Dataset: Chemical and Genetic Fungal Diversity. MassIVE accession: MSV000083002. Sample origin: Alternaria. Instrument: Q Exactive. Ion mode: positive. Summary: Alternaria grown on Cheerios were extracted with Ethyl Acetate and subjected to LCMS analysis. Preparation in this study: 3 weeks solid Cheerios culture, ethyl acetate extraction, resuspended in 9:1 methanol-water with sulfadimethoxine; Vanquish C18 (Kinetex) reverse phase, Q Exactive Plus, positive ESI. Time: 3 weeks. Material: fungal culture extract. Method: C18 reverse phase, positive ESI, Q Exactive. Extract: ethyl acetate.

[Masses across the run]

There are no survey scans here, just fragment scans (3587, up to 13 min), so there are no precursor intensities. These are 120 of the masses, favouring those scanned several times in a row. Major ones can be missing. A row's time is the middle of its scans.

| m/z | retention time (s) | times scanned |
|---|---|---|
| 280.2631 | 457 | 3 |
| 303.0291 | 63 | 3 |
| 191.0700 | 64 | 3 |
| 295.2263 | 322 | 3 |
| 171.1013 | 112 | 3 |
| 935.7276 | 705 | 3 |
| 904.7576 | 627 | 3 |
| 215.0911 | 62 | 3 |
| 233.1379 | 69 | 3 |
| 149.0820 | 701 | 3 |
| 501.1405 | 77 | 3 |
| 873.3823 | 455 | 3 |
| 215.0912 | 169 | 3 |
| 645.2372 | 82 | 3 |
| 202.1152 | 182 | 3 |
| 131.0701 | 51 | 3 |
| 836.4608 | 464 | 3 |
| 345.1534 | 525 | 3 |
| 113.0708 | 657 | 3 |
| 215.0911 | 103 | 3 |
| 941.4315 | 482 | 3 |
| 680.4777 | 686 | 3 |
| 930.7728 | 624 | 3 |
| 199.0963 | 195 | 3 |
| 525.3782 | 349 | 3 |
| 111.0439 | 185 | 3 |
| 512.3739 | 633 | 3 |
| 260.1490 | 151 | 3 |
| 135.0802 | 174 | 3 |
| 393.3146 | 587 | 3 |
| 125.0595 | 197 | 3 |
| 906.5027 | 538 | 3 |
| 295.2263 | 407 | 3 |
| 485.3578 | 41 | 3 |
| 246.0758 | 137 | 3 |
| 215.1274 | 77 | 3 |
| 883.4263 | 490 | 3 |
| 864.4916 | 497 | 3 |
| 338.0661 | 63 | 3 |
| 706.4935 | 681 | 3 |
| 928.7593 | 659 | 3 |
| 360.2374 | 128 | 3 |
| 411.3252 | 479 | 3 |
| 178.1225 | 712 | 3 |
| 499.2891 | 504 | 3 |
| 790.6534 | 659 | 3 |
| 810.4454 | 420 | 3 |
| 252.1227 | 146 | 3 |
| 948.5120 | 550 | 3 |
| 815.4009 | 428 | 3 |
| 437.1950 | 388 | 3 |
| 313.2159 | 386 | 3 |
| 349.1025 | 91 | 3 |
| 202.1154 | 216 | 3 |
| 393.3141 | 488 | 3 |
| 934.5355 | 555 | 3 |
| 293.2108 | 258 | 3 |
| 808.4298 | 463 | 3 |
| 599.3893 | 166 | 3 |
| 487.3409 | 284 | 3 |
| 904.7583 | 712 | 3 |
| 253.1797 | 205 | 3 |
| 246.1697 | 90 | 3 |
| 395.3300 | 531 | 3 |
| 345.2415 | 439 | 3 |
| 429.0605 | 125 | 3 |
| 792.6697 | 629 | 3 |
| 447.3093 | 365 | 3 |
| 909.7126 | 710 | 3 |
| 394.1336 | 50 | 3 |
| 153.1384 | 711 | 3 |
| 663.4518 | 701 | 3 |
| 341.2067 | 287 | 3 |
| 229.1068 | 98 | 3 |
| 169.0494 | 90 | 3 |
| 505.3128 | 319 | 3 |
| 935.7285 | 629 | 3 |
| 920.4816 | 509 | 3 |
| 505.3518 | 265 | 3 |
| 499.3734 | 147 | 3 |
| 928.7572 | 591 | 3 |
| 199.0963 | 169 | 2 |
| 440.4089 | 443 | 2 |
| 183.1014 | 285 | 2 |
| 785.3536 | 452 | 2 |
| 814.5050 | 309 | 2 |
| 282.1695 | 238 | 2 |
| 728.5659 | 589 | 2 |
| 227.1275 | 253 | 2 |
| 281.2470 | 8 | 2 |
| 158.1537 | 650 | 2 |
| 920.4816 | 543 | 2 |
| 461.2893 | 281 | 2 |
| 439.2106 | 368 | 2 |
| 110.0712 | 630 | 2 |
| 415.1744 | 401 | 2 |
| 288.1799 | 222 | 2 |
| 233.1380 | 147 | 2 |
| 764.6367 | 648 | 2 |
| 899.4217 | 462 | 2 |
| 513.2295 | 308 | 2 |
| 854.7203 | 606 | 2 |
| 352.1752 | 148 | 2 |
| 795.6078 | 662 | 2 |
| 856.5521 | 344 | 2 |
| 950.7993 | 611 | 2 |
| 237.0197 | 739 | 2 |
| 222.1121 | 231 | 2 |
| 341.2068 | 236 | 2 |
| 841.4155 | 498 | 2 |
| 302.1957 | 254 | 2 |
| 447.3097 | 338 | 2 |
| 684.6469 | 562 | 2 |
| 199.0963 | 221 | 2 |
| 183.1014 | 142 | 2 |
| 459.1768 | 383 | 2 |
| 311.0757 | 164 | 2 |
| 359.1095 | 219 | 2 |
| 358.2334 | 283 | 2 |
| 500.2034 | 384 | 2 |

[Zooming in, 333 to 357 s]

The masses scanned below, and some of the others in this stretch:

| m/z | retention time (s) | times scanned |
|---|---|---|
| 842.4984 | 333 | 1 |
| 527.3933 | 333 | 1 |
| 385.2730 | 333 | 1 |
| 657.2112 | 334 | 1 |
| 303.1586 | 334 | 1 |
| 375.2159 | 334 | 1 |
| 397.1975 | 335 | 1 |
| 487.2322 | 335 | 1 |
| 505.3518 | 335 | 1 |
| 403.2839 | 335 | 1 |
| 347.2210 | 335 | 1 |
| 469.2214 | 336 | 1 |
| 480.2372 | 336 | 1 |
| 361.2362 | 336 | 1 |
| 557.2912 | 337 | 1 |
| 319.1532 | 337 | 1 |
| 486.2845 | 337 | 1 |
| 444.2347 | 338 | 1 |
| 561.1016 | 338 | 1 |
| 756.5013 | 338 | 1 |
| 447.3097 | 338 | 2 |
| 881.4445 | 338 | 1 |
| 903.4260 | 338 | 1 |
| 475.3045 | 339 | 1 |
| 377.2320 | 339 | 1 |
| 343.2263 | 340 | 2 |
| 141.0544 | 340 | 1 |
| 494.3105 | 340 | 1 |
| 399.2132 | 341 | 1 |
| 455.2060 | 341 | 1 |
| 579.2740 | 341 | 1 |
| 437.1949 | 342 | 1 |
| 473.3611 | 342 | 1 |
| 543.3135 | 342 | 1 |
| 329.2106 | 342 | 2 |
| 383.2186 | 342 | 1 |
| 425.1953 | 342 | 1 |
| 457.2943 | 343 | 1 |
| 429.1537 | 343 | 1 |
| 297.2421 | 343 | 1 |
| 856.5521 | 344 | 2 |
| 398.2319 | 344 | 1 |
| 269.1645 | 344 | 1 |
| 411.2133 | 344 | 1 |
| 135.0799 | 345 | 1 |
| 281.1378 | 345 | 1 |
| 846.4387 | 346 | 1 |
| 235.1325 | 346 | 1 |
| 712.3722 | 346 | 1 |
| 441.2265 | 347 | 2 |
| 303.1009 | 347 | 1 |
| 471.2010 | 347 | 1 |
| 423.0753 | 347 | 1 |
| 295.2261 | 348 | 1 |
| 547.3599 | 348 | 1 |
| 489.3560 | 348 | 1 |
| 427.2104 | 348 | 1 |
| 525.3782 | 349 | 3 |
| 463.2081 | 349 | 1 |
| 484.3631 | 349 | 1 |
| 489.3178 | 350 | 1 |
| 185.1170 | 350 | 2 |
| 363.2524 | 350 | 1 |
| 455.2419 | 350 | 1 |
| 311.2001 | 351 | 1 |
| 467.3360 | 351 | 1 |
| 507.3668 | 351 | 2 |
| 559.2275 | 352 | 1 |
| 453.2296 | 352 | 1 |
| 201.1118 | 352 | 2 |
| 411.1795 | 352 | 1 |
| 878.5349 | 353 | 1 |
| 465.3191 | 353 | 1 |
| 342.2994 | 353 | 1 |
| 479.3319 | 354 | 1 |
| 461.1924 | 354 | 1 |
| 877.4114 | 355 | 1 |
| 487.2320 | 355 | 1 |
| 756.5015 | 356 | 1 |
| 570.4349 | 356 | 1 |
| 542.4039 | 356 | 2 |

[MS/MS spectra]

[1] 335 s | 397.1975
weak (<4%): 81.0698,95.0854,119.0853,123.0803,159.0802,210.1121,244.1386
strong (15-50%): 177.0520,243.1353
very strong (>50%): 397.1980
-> C22H30NaO5+; most likely C22H30O5 as [M+Na]+. No structure assigned. Confidence 0.86.
Annotated peaks: 81.0698 C6H9+; 95.0854 C7H11+; 119.0853 C9H11+; 123.0803 C8H11O+; 159.0802 C11H11O+; 177.0520 C8H10NaO3+; 243.1353 C14H20NaO2+; 397.1980 C22H30NaO5+ precursor

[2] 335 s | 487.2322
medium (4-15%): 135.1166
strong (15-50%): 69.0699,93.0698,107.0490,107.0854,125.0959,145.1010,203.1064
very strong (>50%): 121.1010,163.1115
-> Tentative composition C27H35O8+. Confidence 0.81.
Annotated peaks: 69.0699 C5H9+; 93.0698 C7H9+; 107.0490 C7H7O+; 107.0854 C8H11+; 125.0959 C8H13O+; 135.1166 C10H15+; 145.1010 C11H13+; 163.1115 C11H15O+; 203.1064 C13H15O2+

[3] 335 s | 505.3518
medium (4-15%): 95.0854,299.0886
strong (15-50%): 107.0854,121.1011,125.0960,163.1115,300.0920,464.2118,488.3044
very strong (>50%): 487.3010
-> Composition C30H49O6+; not identified further.

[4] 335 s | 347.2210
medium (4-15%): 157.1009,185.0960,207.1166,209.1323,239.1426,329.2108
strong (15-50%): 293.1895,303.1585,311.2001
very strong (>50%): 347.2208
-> Composition C21H31O4+; not identified further. Confidence 1.00.
Annotated peaks: 157.1009 C12H13+; 185.0960 C13H13O+; 293.1895 C21H25O+ (3 H2O lost); 303.1585 C18H23O4+ (C3H8 lost); 311.2001 C21H27O2+ (2 H2O lost); 329.2108 C21H29O3+ (H2O lost); 347.2208 C21H31O4+ precursor

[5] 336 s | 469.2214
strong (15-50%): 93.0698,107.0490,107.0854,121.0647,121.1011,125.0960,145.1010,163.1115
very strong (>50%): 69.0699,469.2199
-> Composition C27H33O7+; not identified further. Confidence 0.93.
Annotated peaks: 69.0699 C5H9+; 93.0698 C7H9+; 107.0490 C7H7O+; 107.0854 C8H11+; 121.0647 C8H9O+; 125.0960 C8H13O+; 145.1010 C11H13+; 163.1115 C11H15O+; 469.2199 C27H33O7+ precursor

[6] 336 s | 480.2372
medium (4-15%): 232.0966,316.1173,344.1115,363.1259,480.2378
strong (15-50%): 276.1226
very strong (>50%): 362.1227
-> Tentative composition C28H34NO6+. Another ion of the same compound would help confirm this. Much of the strong signal is not assigned to this ion.

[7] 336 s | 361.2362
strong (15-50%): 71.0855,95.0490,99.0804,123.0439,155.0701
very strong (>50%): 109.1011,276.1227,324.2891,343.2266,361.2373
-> C22H33O4+; most likely C22H32O4 as [M+H]+. No structure assigned. Confidence 0.70.
Annotated peaks: 71.0855 C5H11+; 95.0490 C6H7O+; 99.0804 C6H11O+; 109.1011 C8H13+; 123.0439 C7H7O2+; 155.0701 C8H11O3+; 343.2266 C22H31O3+ (H2O lost); 361.2373 C22H33O4+ precursor

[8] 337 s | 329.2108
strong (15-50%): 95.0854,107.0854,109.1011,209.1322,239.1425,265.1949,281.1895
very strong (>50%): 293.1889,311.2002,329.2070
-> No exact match. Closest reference: 5,9-dimethyltetracyclo[11.2.1.0,.0,]hexadecane-5,14-dicarboxylic acid, CC1(C(=O)O)CCCC2(C)C3CCC4CC3(CCC12)CC4C(=O)O ([M+H-H2O]+ 317.2111), shifted by +12.0000 (+C). That gives C21H29O3+. The formula is firmer than the structure.
Annotated peaks: 95.0854 C7H11+; 107.0854 C8H11+; 209.1322 C16H17+; 265.1949 C20H25+ (CH2O2 + H2O lost); 281.1895 C20H25O+ (CH4O2 lost); 293.1889 C21H25O+ (2 H2O lost); 311.2002 C21H27O2+ (H2O lost); 329.2070 C21H29O3+ precursor

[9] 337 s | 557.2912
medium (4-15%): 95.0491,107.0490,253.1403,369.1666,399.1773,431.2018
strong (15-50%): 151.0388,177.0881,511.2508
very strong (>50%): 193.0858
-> Neutral losses: C2H6O to 511.2508. By mass alone: 107.0490 C7H7O+, 95.0491 C6H7O+. Formula: undetermined. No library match.

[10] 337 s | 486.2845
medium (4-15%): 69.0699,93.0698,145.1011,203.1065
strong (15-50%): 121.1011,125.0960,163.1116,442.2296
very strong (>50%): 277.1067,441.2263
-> C28H40NO6+; most likely C28H36O6 as [M+NH4]+. No structure assigned. Confidence 0.72.
Annotated peaks: 69.0699 C5H9+; 93.0698 C7H9+; 125.0960 C8H13O+; 145.1011 C11H13+; 163.1116 C11H15O+; 203.1065 C13H15O2+; 277.1067 C15H17O5+; 441.2263 C26H33O6+ (C2H7N lost)

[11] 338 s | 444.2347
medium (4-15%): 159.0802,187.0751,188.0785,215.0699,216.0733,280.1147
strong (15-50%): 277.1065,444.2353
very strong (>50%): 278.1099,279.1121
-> Tentative composition C23H35NNaO6+. Another ion of the same compound would help confirm this.

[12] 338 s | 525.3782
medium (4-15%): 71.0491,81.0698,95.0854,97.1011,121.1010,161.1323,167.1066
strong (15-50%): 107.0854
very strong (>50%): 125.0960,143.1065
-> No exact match. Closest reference: Cycloastragenol, CC(C)(O)C1CCC(C)(C2C(O)CC3(C)C4CC(O)C5C(C)(C)C(O)CCC56CC46CCC23C)O1 ([M+H]+ 491.3731), shifted by +34.0055 (+H2O2). So [M+H]+ of C30H52O7. Probably two hydroxyls across a double bond; the site is not known. The link is tentative.
Annotated peaks: 71.0491 C4H7O+; 81.0698 C6H9+; 95.0854 C7H11+; 97.1011 C7H13+; 107.0854 C8H11+; 125.0960 C8H13O+; 143.1065 C8H15O2+; 167.1066 C10H15O2+

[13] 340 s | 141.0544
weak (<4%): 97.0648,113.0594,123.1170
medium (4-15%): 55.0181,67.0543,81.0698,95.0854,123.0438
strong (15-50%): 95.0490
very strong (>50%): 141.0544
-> Neutral losses: H2O to 123.0438, CO to 113.0594, CH2O2 to 95.0490, C2H2O3 to 67.0543. By mass alone: 123.0438 C7H7O2+, 113.0594 C6H9O2+, 97.0648 C6H9O+, 95.0490 C6H7O+, 81.0698 C6H9+, 67.0543 C5H7+, 55.0181 C3H3O+. Formula: undetermined. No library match.

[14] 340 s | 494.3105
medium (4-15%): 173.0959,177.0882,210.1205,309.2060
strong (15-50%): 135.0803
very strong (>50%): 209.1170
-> Likely CCCCOCCOCC(O)COc1ccc(C(C)(C)c2ccc(OCC(O)CO)cc2)cc1 (C27H40O7, [M+NH4]+). Confidence 0.77. Likely class: Benzene and substituted derivatives.
Possible structures for C27H40O7 [M+NH4]+ (probability): CCCCOCCOCC(O)COc1ccc(C(C)(C)c2ccc(OCC(O)CO)cc2)cc1, p=77%; other, p=23%
Annotated peaks: 135.0803 C9H11O+; 173.0959 C12H13O+; 209.1170 C12H17O3+ from *C(C)(C)c1ccc(OCC(O)CO)cc1; 309.2060 C18H29O4+

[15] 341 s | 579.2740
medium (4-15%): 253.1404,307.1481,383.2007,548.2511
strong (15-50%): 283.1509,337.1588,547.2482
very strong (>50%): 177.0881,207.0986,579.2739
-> Neutral losses: CH4O to 547.2482. Formula: undetermined. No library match.

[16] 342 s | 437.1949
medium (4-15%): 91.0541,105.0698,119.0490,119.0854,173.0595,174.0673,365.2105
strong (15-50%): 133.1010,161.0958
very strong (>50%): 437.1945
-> Tentative composition C26H29O6+. May be an in-source fragment. Confidence 0.85.
Annotated peaks: 91.0541 C7H7+; 105.0698 C8H9+; 119.0490 C8H7O+; 119.0854 C9H11+; 133.1010 C10H13+; 161.0958 C11H13O+; 173.0595 C11H9O2+; 174.0673 C11H10O2+•; 365.2105 C24H29O3+ (C2O3 lost); 437.1945 C26H29O6+ precursor

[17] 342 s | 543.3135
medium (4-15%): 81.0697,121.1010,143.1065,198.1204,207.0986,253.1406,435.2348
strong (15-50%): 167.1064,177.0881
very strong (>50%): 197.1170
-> By mass alone: 167.1064 C10H15O2+. Formula: undetermined. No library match.

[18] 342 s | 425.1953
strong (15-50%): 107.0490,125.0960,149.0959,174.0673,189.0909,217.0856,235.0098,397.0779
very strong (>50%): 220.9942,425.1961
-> C25H29O6+; most likely C25H28O6 as [M+H]+. No structure assigned. A better scan would help confirm this. Confidence 0.76.
Annotated peaks: 107.0490 C7H7O+; 125.0960 C8H13O+; 149.0959 C10H13O+; 174.0673 C11H10O2+•; 189.0909 C12H13O2+; 217.0856 C13H13O3+; 425.1961 C25H29O6+ precursor

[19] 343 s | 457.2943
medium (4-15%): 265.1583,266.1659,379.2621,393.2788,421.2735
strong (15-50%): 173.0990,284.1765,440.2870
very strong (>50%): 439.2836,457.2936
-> Composition C28H41O5+; not identified further. Confidence 0.99.
Annotated peaks: 265.1583 C19H21O+; 284.1765 C19H24O2+•; 379.2621 C26H35O2+ (C2H6O3 lost); 393.2788 C27H37O2+ (CH2O2 + H2O lost); 421.2735 C28H37O3+ (2 H2O lost); 439.2836 C28H39O4+ (H2O lost); 457.2936 C28H41O5+ precursor

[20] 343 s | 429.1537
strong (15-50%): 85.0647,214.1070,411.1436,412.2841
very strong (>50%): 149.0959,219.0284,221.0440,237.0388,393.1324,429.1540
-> Composition C23H25O8+; not identified further. Confidence 0.97.
Annotated peaks: 85.0647 C5H9O+; 149.0959 C10H13O+; 219.0284 C11H7O5+; 221.0440 C11H9O5+; 237.0388 C11H9O6+; 393.1324 C23H21O6+ (2 H2O lost); 411.1436 C23H23O7+ (H2O lost); 429.1540 C23H25O8+ precursor

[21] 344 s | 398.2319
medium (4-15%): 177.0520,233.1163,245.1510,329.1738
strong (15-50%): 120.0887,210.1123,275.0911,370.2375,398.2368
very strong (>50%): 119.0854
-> C24H32NO4+; most likely C24H31NO4 as [M+H]+. No structure assigned. A better scan would help confirm this. Confidence 0.87.
Possible structures for C24H31NO4 [M+H]+ (probability): Altercrasin E, CC=CC1C=C2C=CC3CC(C)CCC3C2(C)C(=O)C12C(=O)NC(C(C)O)C2=O, p=12%; CC=CC=CC1C=CC2CC(C)C=CC2C1(C)C(O)=C1C(=O)NC(C(C)O)C1=O (in silico), p=8%; other, p=80%
Annotated peaks: 119.0854 C9H11+; 210.1123 C11H16NO3+; 233.1163 C14H17O3+; 329.1738 C20H25O4+ (C4H7N lost); 370.2375 C23H32NO3+ (CO lost); 398.2368 C24H32NO4+ precursor

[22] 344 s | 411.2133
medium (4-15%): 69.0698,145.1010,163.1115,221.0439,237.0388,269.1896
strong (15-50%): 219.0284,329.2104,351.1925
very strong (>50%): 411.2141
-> C23H32NaO5+; most likely C23H32O5 as [M+Na]+. No structure assigned. Confidence 0.97.
Annotated peaks: 69.0698 C5H9+; 145.1010 C11H13+; 163.1115 C11H15O+; 219.0284 C11H7O5+; 221.0439 C11H9O5+; 269.1896 C19H25O+; 329.2104 C21H29O3+ (C2H3NaO2 lost); 351.1925 C21H28NaO3+ (C2H4O2 lost); 411.2141 C23H32NaO5+ precursor

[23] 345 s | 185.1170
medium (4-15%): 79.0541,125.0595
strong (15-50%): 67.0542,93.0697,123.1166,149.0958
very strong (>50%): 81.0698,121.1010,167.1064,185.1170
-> C10H17O3+; most likely C10H16O3 as [M+H]+. No structure assigned. Confidence 0.94.
Annotated peaks: 67.0542 C5H7+; 79.0541 C6H7+; 81.0698 C6H9+; 93.0697 C7H9+ (C3H8O3 lost); 123.1166 C9H15+ (CH2O3 lost); 125.0595 C7H9O2+ (C3H8O lost); 149.0958 C10H13O+ (2 H2O lost); 167.1064 C10H15O2+ (H2O lost); 185.1170 C10H17O3+ precursor

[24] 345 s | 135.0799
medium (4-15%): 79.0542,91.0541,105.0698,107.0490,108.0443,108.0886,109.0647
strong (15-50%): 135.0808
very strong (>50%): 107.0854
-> C9H11O+; most likely C9H10O as [M+H]+. No structure assigned. Confidence 0.88.
Possible structures for C9H10O [M+H]+ (probability): 3,4-Dimethylbenzaldehyde, Cc1ccc(C=O)cc1C, p=15%; 2,4-Dimethylbenzaldehyde, Cc1ccc(C=O)c(C)c1, p=7%; 3,5-Dimethylbenzaldehyde, Cc1cc(C)cc(C=O)c1, p=4%; other, p=74%
Annotated peaks: 79.0542 C6H7+ (C3H4O lost); 91.0541 C7H7+ (C2H4O lost); 105.0698 C8H9+ (CH2O lost); 107.0490 C7H7O+ (C2H4 lost); 107.0854 C8H11+ (CO lost); 109.0647 C7H9O+ (C2H2 lost); 135.0808 C9H11O+ precursor

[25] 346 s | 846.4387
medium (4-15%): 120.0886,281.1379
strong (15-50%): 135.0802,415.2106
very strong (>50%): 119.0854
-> Tentatively Dimethyldibenzylidene sorbitol, Cc1ccc(C2OC3COC(c4ccc(C)c(C)c4)OC3C(C(O)CO)O2)cc1C or a related isomer (C24H30O6, [2M+NH4]+). Another ion of the same compound would help confirm this. Confidence 0.53.
Annotated peaks: 119.0854 C9H11+; 135.0802 C9H11O+; 281.1379 C15H21O5+; 415.2106 C24H31O6+

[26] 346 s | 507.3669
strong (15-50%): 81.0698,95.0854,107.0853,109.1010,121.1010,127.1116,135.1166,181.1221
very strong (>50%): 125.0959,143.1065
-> Comes out with scan 12, and together they fit one molecule, C30H52O7, as [M+H]+ there and [M+H-H2O]+ here. The ion is then C30H51O6+.
Annotated peaks: 81.0698 C6H9+; 95.0854 C7H11+; 107.0853 C8H11+; 109.1010 C8H13+; 125.0959 C8H13O+; 127.1116 C8H15O+; 135.1166 C10H15+; 143.1065 C8H15O2+; 181.1221 C11H17O2+

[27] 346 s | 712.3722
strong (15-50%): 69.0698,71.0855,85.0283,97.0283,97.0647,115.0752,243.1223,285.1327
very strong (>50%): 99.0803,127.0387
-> Tentative composition C32H58NO16+. Confidence 0.68.
Annotated peaks: 69.0698 C5H9+; 71.0855 C5H11+; 85.0283 C4H5O2+; 97.0283 C5H5O2+; 97.0647 C6H9O+; 99.0803 C6H11O+; 115.0752 C6H11O2+; 127.0387 C6H7O3+; 243.1223 C12H19O5+; 285.1327 C14H21O6+

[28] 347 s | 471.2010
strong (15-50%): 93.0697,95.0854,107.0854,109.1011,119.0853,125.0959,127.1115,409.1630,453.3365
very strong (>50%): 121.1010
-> Tentative composition C26H31O8+. Confidence 0.58.
Annotated peaks: 93.0697 C7H9+; 95.0854 C7H11+; 107.0854 C8H11+; 109.1011 C8H13+; 119.0853 C9H11+; 125.0959 C8H13O+; 127.1115 C8H15O+; 409.1630 C24H25O6+ (C2H6O2 lost)

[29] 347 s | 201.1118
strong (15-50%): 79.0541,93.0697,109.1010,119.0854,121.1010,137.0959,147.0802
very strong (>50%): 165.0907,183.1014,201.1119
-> C10H17O4+; most likely C10H16O4 as [M+H]+. No structure assigned. Confidence 0.95.
Annotated peaks: 79.0541 C6H7+; 93.0697 C7H9+; 109.1010 C8H13+ (C2H4O4 lost); 119.0854 C9H11+; 137.0959 C9H13O+ (CH2O2 + H2O lost); 147.0802 C10H11O+ (3 H2O lost); 165.0907 C10H13O2+ (2 H2O lost); 183.1014 C10H15O3+ (H2O lost); 201.1119 C10H17O4+ precursor

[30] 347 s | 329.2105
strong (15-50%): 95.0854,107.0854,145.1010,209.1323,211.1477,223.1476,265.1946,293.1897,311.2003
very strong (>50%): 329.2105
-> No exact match. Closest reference: 5,9-dimethyltetracyclo[11.2.1.0,.0,]hexadecane-5,14-dicarboxylic acid, CC1(C(=O)O)CCCC2(C)C3CCC4CC3(CCC12)CC4C(=O)O ([M+H-H2O]+ 317.2111), shifted by +12.0000 (+C). That gives C21H29O3+. The link is tentative.
Annotated peaks: 95.0854 C7H11+; 107.0854 C8H11+; 145.1010 C11H13+; 209.1323 C16H17+; 211.1477 C16H19+; 223.1476 C17H19+; 265.1946 C20H25+ (CH2O2 + H2O lost); 293.1897 C21H25O+ (2 H2O lost); 311.2003 C21H27O2+ (H2O lost); 329.2105 C21H29O3+ precursor

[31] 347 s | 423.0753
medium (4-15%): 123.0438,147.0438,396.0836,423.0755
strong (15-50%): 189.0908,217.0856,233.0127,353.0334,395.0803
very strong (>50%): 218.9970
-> C21H21Cl2O5+; most likely C21H20Cl2O5 as [M+H]+. No structure assigned. Confidence 0.85.
Possible structures for C21H20Cl2O5 [M+H]+ (probability): pestalachloride F, C=C(C)C1Cc2c(O)cc(O)c(C=O)c2C1c1c(O)c(Cl)c(C)c(Cl)c1OC, p=14%; Pestalachloride C, COc1c(Cl)c(C)c(Cl)c2c1C1c3c(C=O)c(O)cc(O)c3CC1C(C)(C)O2, p=9%; other, p=77%
Annotated peaks: 123.0438 C7H7O2+; 147.0438 C9H7O2+; 189.0908 C12H13O2+; 217.0856 C13H13O3+; 218.9970 C9H9Cl2O2+; 233.0127 C10H11Cl2O2+; 353.0334 C17H15Cl2O4+ (C4H6O lost); 395.0803 C20H21Cl2O4+ (CO lost); 423.0755 C21H21Cl2O5+ precursor

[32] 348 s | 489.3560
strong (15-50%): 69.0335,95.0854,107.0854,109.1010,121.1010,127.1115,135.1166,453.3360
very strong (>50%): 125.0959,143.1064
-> Composition C30H49O5+; not identified further. Confidence 1.00. Likely class: Prenol lipids.
Annotated peaks: 69.0335 C4H5O+; 95.0854 C7H11+; 107.0854 C8H11+; 109.1010 C8H13+; 125.0959 C8H13O+; 127.1115 C8H15O+; 135.1166 C10H15+; 143.1064 C8H15O2+; 453.3360 C30H45O3+ (2 H2O lost)

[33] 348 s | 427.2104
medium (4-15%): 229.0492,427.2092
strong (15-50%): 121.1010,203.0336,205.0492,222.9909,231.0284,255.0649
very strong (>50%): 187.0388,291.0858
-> Tentative composition C25H31O6+. Confidence 0.51.
Annotated peaks: 187.0388 C11H7O3+; 203.0336 C11H7O4+; 205.0492 C11H9O4+; 229.0492 C13H9O4+; 231.0284 C12H7O5+; 255.0649 C15H11O4+; 291.0858 C15H15O6+; 427.2092 C25H31O6+ precursor

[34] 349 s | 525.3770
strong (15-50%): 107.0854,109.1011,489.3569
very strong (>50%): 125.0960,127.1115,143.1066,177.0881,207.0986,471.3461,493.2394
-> C30H53O7+; most likely C30H52O7 as [M+H]+. No structure assigned. Confidence 0.93. Likely class: Prenol lipids.
Possible structures for C30H52O7 [M+H]+ (probability): Pseudodehydrothyrsiferol, C=C(CCC(O)C1(C)CCC(C(C)(C)O)O1)C1CCC2OC(C3(C)CCC(C(C)(C)O)O3)CCC2(C)O1, p=8%; CC(CO)C1CCC(C)(C2CCC(C)(C3CCC(C4(C)CCC(C5(C)CCC(C(C)(C)O)O5)O4)O3)O2)O1, p=3%; other, p=89%
Annotated peaks: 107.0854 C8H11+; 109.1011 C8H13+; 125.0960 C8H13O+; 127.1115 C8H15O+; 143.1066 C8H15O2+; 471.3461 C30H47O4+ (3 H2O lost); 489.3569 C30H49O5+ (2 H2O lost)

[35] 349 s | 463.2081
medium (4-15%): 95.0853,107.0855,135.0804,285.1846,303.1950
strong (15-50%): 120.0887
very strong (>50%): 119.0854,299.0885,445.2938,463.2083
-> Composition C26H32NaO6+; not identified further. Another ion of the same compound would help confirm this. Confidence 0.96.
Annotated peaks: 95.0853 C7H11+; 107.0855 C8H11+; 119.0854 C9H11+; 135.0804 C9H11O+; 285.1846 C19H25O2+; 299.0885 C15H16NaO5+; 303.1950 C19H27O3+; 463.2083 C26H32NaO6+ precursor

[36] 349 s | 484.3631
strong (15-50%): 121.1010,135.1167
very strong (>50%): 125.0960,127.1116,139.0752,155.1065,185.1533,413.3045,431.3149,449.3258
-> C27H50NO6+; most likely C27H46O6 as [M+NH4]+. No structure assigned. Confidence 0.99.
Annotated peaks: 125.0960 C8H13O+; 127.1116 C8H15O+; 135.1167 C10H15+; 139.0752 C8H11O2+; 155.1065 C9H15O2+; 185.1533 C11H21O2+; 413.3045 C27H41O3+; 431.3149 C27H43O4+ (2 H2O + NH3 lost); 449.3258 C27H45O5+ (H2O + NH3 lost)

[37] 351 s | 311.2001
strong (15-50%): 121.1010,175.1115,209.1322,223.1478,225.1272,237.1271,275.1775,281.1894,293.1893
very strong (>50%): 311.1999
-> Composition C21H27O2+; not identified further. Confidence 0.97.
Annotated peaks: 175.1115 C12H15O+; 209.1322 C16H17+; 223.1478 C17H19+ (C4H8O2 lost); 225.1272 C16H17O+ (C5H10O lost); 237.1271 C17H17O+ (C4H10O lost); 281.1894 C20H25O+ (CH2O lost); 293.1893 C21H25O+ (H2O lost); 311.1999 C21H27O2+ precursor

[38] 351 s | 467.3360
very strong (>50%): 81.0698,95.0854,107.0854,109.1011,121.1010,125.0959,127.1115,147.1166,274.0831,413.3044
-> Comes out with scan 36, and together they fit one molecule, C27H46O6, as [M+NH4]+ there and [M+H]+ here. So this ion is probably C27H47O6+.
Annotated peaks: 81.0698 C6H9+; 95.0854 C7H11+; 107.0854 C8H11+; 109.1011 C8H13+; 125.0959 C8H13O+; 127.1115 C8H15O+; 147.1166 C11H15+; 413.3044 C27H41O3+ (3 H2O lost)

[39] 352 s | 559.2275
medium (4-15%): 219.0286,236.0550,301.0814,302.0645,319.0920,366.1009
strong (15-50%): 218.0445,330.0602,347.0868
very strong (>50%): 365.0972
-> Composition C28H35N2O10+; not identified further. Confidence 0.93.
Annotated peaks: 218.0445 C11H8NO4+; 219.0286 C11H7O5+; 236.0550 C11H10NO5+; 301.0814 C15H13N2O5+; 302.0645 C15H12NO6+; 319.0920 C15H15N2O6+; 330.0602 C16H12NO7+; 347.0868 C16H15N2O7+; 365.0972 C16H17N2O8+

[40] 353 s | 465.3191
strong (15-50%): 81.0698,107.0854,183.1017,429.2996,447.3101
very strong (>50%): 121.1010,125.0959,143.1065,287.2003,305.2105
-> Composition C27H45O6+; not identified further. Another ion of the same compound would help confirm this. Confidence 0.96.
Annotated peaks: 81.0698 C6H9+; 107.0854 C8H11+; 125.0959 C8H13O+; 143.1065 C8H15O2+; 183.1017 C10H15O3+; 287.2003 C19H27O2+; 305.2105 C19H29O3+; 429.2996 C27H41O4+ (2 H2O lost); 447.3101 C27H43O5+ (H2O lost)

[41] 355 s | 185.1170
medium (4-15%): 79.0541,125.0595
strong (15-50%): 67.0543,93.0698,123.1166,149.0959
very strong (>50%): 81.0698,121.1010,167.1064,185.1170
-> C10H17O3+; most likely C10H16O3 as [M+H]+. No structure assigned. Confidence 0.94.
Annotated peaks: 67.0543 C5H7+; 79.0541 C6H7+; 81.0698 C6H9+; 93.0698 C7H9+ (C3H8O3 lost); 123.1166 C9H15+ (CH2O3 lost); 125.0595 C7H9O2+ (C3H8O lost); 149.0959 C10H13O+ (2 H2O lost); 167.1064 C10H15O2+ (H2O lost); 185.1170 C10H17O3+ precursor

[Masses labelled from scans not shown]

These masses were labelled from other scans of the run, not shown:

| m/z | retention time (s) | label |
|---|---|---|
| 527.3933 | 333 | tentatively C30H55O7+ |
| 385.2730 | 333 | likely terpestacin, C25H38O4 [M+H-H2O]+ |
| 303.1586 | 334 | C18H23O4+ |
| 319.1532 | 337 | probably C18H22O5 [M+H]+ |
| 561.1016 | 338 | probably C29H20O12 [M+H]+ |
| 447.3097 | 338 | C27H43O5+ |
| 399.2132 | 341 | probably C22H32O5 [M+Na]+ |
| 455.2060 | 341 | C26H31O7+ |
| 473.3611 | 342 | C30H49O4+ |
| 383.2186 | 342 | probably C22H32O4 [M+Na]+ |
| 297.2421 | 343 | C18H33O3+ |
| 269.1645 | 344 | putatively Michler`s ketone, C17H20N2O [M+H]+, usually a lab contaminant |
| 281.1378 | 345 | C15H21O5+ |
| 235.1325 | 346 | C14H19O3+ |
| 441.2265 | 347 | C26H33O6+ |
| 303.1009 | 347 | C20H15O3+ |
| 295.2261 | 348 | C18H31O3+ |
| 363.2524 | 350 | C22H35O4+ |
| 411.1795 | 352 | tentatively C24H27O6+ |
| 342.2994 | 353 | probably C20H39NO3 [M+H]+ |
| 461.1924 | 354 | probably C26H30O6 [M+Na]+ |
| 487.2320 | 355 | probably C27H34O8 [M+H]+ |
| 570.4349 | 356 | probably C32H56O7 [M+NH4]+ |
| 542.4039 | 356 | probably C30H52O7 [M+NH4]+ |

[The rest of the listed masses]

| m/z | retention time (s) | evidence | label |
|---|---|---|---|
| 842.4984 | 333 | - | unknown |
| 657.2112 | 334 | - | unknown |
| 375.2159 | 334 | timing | probably [M+H]+ of the molecule that gives 397.1975 (C22H30O5) |
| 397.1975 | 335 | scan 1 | probably C22H30O5 [M+Na]+ |
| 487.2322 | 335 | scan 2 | tentatively C27H35O8+ |
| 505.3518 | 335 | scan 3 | probably C30H49O6+ |
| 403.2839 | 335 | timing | probably [M+H]+ of the molecule that gives 385.2730 (likely terpestacin) |
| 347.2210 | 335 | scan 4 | C21H31O4+ |
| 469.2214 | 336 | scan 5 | C27H33O7+ |
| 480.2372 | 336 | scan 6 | tentatively C28H34NO6+ (the spectrum may be mixed) |
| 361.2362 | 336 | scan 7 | probably C22H32O4 [M+H]+ |
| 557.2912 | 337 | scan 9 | unknown |
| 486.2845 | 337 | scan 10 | probably C28H36O6 [M+NH4]+ |
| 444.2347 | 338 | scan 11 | tentatively C23H35NNaO6+ |
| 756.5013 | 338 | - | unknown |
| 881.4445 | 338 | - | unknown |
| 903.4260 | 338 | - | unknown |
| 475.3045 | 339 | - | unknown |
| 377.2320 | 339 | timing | probably [M+H]+ of the molecule that gives 399.2132 (C22H32O5) |
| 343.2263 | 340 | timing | probably [M+H-H2O]+ of the molecule that gives 361.2362 (C22H32O4) |
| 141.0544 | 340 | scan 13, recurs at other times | unknown (perhaps background, or a peak's tail) |
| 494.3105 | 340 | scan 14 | likely CCCCOCCOCC(O)COc1ccc(C(C)(C)c2ccc(OCC(O)CO)cc2)cc1, C27H40O7 [M+NH4]+, usually a lab contaminant |
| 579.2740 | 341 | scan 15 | unknown |
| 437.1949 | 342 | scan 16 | tentatively C26H29O6+ |
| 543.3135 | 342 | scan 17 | unknown |
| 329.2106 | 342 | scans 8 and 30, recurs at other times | C21H29O3+ (perhaps background, or a peak's tail) |
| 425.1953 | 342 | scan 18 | probably C25H28O6 [M+H]+ |
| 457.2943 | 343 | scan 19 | C28H41O5+ |
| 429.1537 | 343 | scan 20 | C23H25O8+ |
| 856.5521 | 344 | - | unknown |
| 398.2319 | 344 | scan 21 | probably C24H31NO4 [M+H]+ |
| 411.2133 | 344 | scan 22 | probably C23H32O5 [M+Na]+ |
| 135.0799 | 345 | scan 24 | probably C9H10O [M+H]+ |
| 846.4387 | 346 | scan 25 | tentatively Dimethyldibenzylidene sorbitol or an isomer, C24H30O6 [2M+NH4]+ |
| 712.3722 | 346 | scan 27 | tentatively C32H58NO16+ |
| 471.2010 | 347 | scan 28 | tentatively C26H31O8+ |
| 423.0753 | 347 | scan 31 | probably C21H20Cl2O5 [M+H]+ |
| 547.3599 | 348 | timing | probably [M+Na]+ of the molecule that gives 525.3782 (C30H52O7) |
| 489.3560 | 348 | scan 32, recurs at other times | C30H49O5+ (perhaps background, or a peak's tail) |
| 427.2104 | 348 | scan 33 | tentatively C25H31O6+ |
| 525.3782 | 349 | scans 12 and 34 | probably C30H52O7 [M+H]+ |
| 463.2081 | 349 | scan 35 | probably C26H32NaO6+ |
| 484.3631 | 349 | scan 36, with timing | probably [M+NH4]+ of the molecule that gives 467.3360 (C27H46O6) |
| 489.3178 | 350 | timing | probably [M+Na]+ of the molecule that gives 467.3360 (C27H46O6) |
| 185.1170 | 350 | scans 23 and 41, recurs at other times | probably C10H16O3 [M+H]+ (perhaps background, or a peak's tail) |
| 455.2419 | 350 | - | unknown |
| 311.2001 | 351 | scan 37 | C21H27O2+ |
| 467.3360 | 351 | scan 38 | probably C27H46O6 [M+H]+ |
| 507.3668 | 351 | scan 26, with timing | probably [M+H-H2O]+ of the molecule that gives 525.3782 (C30H52O7) |
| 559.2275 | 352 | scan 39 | C28H35N2O10+ |
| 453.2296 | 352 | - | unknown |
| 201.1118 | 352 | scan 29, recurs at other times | probably C10H16O4 [M+H]+ (perhaps background, or a peak's tail) |
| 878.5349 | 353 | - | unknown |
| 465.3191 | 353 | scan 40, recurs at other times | probably C27H45O6+ (perhaps background, or a peak's tail) |
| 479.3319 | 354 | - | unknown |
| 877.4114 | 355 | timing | probably [2M+H]+ of the molecule that gives 461.1924 (C26H30O6) |
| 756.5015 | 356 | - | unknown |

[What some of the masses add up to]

- At 333 s, 2 masses probably come from one molecule, likely terpestacin (C25H38O4): 385.2730 [M+H-H2O]+ and 403.2839 [M+H]+.
- At 335 s, 2 masses probably come from one molecule, C22H30O5: 397.1975 [M+Na]+ and 375.2159 [M+H]+.
- At 336 s, 2 masses probably come from one molecule, C22H32O4: 361.2362 [M+H]+ and 343.2263 [M+H-H2O]+.
- At 341 s, 2 masses probably come from one molecule, C22H32O5: 399.2132 [M+Na]+ and 377.2320 [M+H]+.
- At 349 s, 3 masses probably come from one molecule, C30H52O7: 525.3782 [M+H]+, 547.3599 [M+Na]+ and 507.3668 [M+H-H2O]+.
- At 351 s, 3 masses probably come from one molecule, C27H46O6: 467.3360 [M+H]+, 489.3178 [M+Na]+ and 484.3631 [M+NH4]+.
- At 354 s, 2 masses probably come from one molecule, C26H30O6: 461.1924 [M+Na]+ and 877.4114 [2M+H]+.